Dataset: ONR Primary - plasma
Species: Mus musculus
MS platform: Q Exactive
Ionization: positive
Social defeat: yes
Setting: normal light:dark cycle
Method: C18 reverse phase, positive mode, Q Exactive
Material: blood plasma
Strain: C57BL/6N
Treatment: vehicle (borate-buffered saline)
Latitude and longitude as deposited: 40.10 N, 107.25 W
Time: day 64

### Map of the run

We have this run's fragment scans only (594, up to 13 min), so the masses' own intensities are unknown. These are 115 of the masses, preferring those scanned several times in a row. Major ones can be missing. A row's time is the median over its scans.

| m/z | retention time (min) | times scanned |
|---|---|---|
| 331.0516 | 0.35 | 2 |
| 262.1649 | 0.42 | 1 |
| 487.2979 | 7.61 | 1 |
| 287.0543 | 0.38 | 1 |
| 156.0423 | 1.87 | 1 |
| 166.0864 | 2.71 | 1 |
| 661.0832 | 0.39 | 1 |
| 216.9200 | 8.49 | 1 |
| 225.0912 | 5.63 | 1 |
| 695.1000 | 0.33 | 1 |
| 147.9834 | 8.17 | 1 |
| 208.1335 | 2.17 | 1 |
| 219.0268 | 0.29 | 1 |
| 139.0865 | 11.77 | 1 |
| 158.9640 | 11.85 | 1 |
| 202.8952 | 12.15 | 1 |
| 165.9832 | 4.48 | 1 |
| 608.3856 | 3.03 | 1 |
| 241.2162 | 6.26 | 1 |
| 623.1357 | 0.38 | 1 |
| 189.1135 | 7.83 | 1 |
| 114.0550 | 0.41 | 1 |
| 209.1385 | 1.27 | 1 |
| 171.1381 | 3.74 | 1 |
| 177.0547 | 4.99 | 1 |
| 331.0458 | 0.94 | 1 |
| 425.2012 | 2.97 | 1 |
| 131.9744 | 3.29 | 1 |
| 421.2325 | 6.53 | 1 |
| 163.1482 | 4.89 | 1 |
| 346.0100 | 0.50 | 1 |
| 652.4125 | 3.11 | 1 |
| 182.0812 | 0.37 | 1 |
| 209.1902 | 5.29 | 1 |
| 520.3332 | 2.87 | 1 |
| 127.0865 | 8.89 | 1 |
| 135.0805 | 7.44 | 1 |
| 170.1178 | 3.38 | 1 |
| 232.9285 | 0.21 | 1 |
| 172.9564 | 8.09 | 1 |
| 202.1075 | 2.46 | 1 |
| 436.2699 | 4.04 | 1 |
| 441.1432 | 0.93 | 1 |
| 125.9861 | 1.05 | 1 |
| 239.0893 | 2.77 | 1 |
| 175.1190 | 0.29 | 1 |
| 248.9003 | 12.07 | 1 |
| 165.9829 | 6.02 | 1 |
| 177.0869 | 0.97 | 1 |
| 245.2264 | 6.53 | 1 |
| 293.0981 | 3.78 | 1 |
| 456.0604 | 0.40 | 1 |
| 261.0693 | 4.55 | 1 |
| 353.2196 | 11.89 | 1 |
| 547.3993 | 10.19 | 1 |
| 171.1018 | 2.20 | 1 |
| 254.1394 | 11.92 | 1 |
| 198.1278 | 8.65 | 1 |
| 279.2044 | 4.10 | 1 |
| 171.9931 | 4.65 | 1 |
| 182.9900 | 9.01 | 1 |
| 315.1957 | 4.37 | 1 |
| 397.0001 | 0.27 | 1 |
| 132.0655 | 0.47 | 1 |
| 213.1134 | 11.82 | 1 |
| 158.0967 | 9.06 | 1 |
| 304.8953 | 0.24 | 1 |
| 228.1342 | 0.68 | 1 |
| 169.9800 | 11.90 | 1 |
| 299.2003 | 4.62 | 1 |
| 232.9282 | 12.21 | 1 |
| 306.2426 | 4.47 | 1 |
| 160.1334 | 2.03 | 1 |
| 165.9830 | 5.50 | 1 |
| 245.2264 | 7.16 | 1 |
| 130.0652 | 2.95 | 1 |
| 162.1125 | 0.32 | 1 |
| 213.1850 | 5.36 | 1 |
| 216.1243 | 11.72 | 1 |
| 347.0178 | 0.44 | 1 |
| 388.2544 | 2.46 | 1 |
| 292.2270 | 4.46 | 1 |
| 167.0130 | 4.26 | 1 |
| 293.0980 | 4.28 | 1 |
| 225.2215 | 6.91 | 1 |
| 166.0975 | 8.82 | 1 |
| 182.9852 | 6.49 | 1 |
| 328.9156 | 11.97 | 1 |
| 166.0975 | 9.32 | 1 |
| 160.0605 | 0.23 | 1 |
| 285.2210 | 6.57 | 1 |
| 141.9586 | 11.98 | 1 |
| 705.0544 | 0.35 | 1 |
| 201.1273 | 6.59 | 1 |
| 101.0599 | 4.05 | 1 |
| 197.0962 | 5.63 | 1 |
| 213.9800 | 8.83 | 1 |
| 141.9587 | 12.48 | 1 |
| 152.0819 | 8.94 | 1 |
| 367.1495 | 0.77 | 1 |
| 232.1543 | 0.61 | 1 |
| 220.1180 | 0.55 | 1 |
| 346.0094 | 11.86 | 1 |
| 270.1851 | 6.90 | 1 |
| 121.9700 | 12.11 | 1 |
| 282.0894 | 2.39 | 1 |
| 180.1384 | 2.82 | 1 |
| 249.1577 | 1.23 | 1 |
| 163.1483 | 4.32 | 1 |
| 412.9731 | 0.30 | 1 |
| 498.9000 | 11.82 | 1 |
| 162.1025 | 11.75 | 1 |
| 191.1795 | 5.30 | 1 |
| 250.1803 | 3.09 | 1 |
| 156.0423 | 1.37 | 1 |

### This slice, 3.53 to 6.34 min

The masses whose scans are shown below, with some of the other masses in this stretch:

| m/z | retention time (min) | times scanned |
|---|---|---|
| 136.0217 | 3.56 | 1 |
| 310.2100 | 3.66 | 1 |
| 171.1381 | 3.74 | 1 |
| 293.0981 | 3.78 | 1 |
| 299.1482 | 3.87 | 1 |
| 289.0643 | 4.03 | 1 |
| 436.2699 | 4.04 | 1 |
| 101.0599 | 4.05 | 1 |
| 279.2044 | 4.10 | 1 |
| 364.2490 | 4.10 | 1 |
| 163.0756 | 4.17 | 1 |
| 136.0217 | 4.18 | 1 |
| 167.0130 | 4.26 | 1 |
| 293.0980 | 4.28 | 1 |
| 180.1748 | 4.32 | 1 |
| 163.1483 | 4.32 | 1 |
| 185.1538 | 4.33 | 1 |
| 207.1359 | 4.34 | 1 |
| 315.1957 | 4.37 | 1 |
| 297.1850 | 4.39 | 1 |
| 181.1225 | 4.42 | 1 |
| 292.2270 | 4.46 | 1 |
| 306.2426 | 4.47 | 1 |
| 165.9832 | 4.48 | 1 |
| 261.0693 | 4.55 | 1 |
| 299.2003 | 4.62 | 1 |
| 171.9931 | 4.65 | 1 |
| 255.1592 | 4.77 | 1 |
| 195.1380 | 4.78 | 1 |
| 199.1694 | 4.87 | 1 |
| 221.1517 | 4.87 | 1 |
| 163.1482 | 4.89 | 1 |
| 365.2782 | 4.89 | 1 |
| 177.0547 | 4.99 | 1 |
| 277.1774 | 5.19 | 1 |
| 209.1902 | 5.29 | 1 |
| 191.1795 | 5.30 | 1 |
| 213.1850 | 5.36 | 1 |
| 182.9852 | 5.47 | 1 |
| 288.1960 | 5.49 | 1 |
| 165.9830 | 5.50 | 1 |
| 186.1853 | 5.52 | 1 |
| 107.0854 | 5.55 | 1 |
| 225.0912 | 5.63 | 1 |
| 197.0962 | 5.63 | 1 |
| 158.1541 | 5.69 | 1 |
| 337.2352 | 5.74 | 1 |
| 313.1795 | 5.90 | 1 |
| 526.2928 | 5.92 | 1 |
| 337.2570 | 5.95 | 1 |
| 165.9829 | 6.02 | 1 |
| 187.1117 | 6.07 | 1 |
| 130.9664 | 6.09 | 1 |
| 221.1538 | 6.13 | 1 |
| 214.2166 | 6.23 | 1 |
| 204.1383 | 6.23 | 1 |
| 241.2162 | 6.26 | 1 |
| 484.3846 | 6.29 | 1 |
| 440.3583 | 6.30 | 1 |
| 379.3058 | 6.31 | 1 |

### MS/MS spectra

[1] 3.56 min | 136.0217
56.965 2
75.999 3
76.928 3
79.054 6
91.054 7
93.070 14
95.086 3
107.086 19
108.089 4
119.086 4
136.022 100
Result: Unknown.

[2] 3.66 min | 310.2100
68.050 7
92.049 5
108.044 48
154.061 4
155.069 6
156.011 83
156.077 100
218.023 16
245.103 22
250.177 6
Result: Low-mass fragments fit 108.044 C6H6NO+, 92.049 C6H6N+, 68.050 C4H6N+.

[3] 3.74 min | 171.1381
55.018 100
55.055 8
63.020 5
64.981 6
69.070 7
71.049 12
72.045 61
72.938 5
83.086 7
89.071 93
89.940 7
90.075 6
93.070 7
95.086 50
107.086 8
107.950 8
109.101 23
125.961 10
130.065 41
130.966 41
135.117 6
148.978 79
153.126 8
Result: C10H19O2+; most likely C10H18O2 as [M+H]+. No structure assigned. Some main peaks are unassigned, so the spectrum may be mixed.

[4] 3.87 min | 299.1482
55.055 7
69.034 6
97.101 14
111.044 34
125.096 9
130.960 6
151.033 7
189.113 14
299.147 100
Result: Low-mass fragments fit 125.096 C8H13O+, 111.044 C6H7O2+, 97.101 C7H13+, 69.034 C4H5O+, 55.055 C4H7+. Formula candidates: C15H23O6+, score 0.42.

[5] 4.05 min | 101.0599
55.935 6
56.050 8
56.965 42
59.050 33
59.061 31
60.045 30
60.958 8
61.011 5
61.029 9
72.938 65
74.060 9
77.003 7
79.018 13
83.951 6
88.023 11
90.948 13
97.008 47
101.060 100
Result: Neutral losses: C2H2O to 59.050. Tentative composition C5H9O2+. The call may need more than this one scan. Some main peaks are unassigned, so the spectrum may be mixed.

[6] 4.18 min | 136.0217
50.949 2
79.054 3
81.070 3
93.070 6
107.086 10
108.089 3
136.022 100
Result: No annotation.

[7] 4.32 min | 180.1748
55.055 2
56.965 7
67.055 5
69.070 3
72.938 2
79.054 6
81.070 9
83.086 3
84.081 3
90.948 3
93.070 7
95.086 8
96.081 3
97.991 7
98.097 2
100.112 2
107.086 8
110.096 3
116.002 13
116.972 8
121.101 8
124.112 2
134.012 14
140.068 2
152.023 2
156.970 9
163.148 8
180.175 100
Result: Neutral losses: NH3 to 163.148, C4H8 to 124.112, C3H9N to 121.101. Ion formula C12H22N+; adduct and structure open. Possibly formed in the source. Estimated probability 0.96.

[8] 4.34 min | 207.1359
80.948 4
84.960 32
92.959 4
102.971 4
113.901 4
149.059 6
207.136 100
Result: Ion formula C11H20NaO2+; adduct and structure open. This ion alone may not settle the call.

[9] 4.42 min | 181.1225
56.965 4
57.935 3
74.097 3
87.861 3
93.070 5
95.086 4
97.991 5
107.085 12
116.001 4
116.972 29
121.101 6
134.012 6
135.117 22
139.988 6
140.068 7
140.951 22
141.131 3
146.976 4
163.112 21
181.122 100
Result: Neutral losses: H2O to 163.112, CH2O2 to 135.117, C2H4O2 to 121.101. Ion formula C11H17O2+; adduct and structure open. A better scan would help confirm this.

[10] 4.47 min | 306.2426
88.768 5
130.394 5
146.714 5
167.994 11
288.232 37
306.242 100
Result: Neutral losses: H2O to 288.232. Ion formula C19H32NO2+; adduct and structure open. Estimated probability 0.99.

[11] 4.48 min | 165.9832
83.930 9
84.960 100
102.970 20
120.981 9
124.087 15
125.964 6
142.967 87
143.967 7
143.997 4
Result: Reads as inorganic or metal-containing ion. Estimated probability 0.80.

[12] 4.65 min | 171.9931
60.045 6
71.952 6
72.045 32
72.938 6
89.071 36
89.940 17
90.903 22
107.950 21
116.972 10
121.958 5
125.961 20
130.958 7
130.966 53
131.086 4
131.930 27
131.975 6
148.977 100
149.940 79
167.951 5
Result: Reads as inorganic or metal-containing ion. Estimated probability 0.80.

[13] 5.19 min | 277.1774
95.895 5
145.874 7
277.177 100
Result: Tentative composition C15H26NaO3+. This ion alone may not settle the call.

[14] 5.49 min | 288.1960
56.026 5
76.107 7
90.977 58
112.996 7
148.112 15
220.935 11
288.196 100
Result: Tentative composition C18H26NO2+. A better scan would help confirm this.

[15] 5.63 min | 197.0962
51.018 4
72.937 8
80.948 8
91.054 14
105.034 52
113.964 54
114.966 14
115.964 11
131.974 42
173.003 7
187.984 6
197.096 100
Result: Ion formula C14H13O+; adduct and structure open. Possibly formed in the source.

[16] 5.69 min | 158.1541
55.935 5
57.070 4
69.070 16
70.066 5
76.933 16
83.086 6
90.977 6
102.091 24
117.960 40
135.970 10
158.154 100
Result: Neutral losses: C4H8 to 102.091. Tentative composition C9H20NO+.

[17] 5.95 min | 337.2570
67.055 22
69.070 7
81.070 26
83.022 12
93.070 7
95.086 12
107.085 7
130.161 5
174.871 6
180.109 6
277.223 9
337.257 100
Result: Low-mass fragments fit 107.085 C8H11+, 95.086 C7H11+, 81.070 C6H9+, 69.070 C5H9+, 67.055 C5H7+.

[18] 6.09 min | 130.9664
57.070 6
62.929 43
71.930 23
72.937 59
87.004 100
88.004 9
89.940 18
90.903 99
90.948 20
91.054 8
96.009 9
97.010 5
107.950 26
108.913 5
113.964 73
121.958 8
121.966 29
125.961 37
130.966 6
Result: Reads as inorganic or metal-containing ion. Estimated probability 0.80.

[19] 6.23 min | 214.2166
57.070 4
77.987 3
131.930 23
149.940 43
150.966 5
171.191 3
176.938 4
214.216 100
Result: Reads as inorganic or metal-containing ion. Estimated probability 0.80.

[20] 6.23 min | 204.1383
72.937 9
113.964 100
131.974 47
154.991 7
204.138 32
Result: Tentative composition C13H18NO+. This ion alone may not settle the call. Some main peaks are unassigned, so the spectrum may be mixed.

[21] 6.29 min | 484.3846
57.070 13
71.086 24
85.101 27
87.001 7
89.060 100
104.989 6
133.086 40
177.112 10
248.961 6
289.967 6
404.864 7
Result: [M+NH4]+ of C24H50O8; a weak lead is CCCCCCCCCCOCCOCCOCCOCCOCCOCCOCCO or something close to it. Estimated probability 0.69.

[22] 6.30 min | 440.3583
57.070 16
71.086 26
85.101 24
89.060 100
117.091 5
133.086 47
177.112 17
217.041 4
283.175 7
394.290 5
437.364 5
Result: [M+NH4]+ of C22H46O7; a weak lead is CCCCCCCCCCOCCOCCOCCOCCOCCOCCO or something close to it. Estimated probability 0.62. Likely class: Organooxygen compounds.

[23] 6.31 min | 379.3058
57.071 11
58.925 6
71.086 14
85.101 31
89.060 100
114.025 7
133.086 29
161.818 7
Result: [M+H]+ of C20H42O6; a weak lead is 2-[2-[2-[2-(2-decoxyethoxy)ethoxy]ethoxy]ethoxy]ethanol, CCCCCCCCCCOCCOCCOCCOCCOCCO or something close to it. Estimated probability 0.61. Likely class: Organooxygen compounds.

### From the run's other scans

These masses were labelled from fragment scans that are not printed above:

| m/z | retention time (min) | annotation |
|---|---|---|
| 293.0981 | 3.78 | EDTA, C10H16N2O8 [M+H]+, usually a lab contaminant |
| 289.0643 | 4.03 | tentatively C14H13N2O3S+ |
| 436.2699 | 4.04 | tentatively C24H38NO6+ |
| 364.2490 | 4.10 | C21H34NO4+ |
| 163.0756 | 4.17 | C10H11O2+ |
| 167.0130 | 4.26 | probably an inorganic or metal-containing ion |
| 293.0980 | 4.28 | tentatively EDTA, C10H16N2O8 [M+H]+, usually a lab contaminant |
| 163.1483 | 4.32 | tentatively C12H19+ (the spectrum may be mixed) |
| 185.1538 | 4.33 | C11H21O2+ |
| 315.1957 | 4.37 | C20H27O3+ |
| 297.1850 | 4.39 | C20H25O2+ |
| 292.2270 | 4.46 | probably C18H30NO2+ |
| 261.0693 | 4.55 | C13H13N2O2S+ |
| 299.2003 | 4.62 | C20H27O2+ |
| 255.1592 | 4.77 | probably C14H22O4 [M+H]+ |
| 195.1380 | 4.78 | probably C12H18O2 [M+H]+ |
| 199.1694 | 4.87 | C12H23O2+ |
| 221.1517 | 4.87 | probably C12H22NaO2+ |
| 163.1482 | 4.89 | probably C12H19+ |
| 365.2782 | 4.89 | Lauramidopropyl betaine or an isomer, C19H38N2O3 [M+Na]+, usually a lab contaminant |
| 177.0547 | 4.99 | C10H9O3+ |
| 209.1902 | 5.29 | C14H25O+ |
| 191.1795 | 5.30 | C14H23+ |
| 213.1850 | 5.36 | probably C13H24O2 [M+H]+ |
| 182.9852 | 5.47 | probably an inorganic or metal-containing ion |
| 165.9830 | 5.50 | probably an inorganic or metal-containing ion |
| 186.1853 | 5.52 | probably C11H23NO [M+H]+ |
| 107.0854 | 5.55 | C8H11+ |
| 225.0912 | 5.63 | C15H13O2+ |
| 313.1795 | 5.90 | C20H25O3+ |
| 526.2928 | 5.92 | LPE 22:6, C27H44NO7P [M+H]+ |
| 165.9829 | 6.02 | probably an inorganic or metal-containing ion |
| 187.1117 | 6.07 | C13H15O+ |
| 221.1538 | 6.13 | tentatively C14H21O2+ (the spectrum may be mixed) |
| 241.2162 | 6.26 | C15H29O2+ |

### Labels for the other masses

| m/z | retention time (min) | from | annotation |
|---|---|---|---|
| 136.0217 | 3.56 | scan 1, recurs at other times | unknown (perhaps background, or a peak's tail) |
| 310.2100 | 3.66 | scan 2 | unknown |
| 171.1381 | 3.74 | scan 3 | probably C10H18O2 [M+H]+ (the spectrum may be mixed) |
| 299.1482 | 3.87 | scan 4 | unknown |
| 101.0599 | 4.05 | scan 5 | tentatively C5H9O2+ (the spectrum may be mixed) |
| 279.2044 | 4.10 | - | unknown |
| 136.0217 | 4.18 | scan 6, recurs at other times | unknown (perhaps background, or a peak's tail) |
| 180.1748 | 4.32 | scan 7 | C12H22N+ |
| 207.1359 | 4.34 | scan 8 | probably C11H20NaO2+ |
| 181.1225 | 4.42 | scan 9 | probably C11H17O2+ |
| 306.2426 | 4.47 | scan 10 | C19H32NO2+ |
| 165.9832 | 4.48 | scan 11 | probably an inorganic or metal-containing ion |
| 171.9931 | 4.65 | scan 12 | probably an inorganic or metal-containing ion |
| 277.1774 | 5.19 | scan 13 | tentatively C15H26NaO3+ |
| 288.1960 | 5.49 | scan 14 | tentatively C18H26NO2+ |
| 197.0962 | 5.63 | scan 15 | probably C14H13O+ |
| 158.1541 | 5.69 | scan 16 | tentatively C9H20NO+ |
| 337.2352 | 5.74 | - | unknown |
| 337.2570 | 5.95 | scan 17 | unknown |
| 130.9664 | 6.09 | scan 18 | probably an inorganic or metal-containing ion |
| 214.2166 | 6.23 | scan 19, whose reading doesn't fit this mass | unknown |
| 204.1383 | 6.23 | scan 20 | tentatively C13H18NO+ (the spectrum may be mixed) |
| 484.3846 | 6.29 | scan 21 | tentatively CCCCCCCCCCOCCOCCOCCOCCOCCOCCOCCO or an isomer, C24H50O8 [M+NH4]+, usually a lab contaminant |
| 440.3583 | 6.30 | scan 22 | tentatively CCCCCCCCCCOCCOCCOCCOCCOCCOCCO or an isomer, C22H46O7 [M+NH4]+, usually a lab contaminant |
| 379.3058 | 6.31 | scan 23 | tentatively 2-[2-[2-[2-(2-decoxyethoxy)ethoxy]ethoxy]ethoxy]ethanol or an isomer, C20H42O6 [M+H]+, usually a lab contaminant |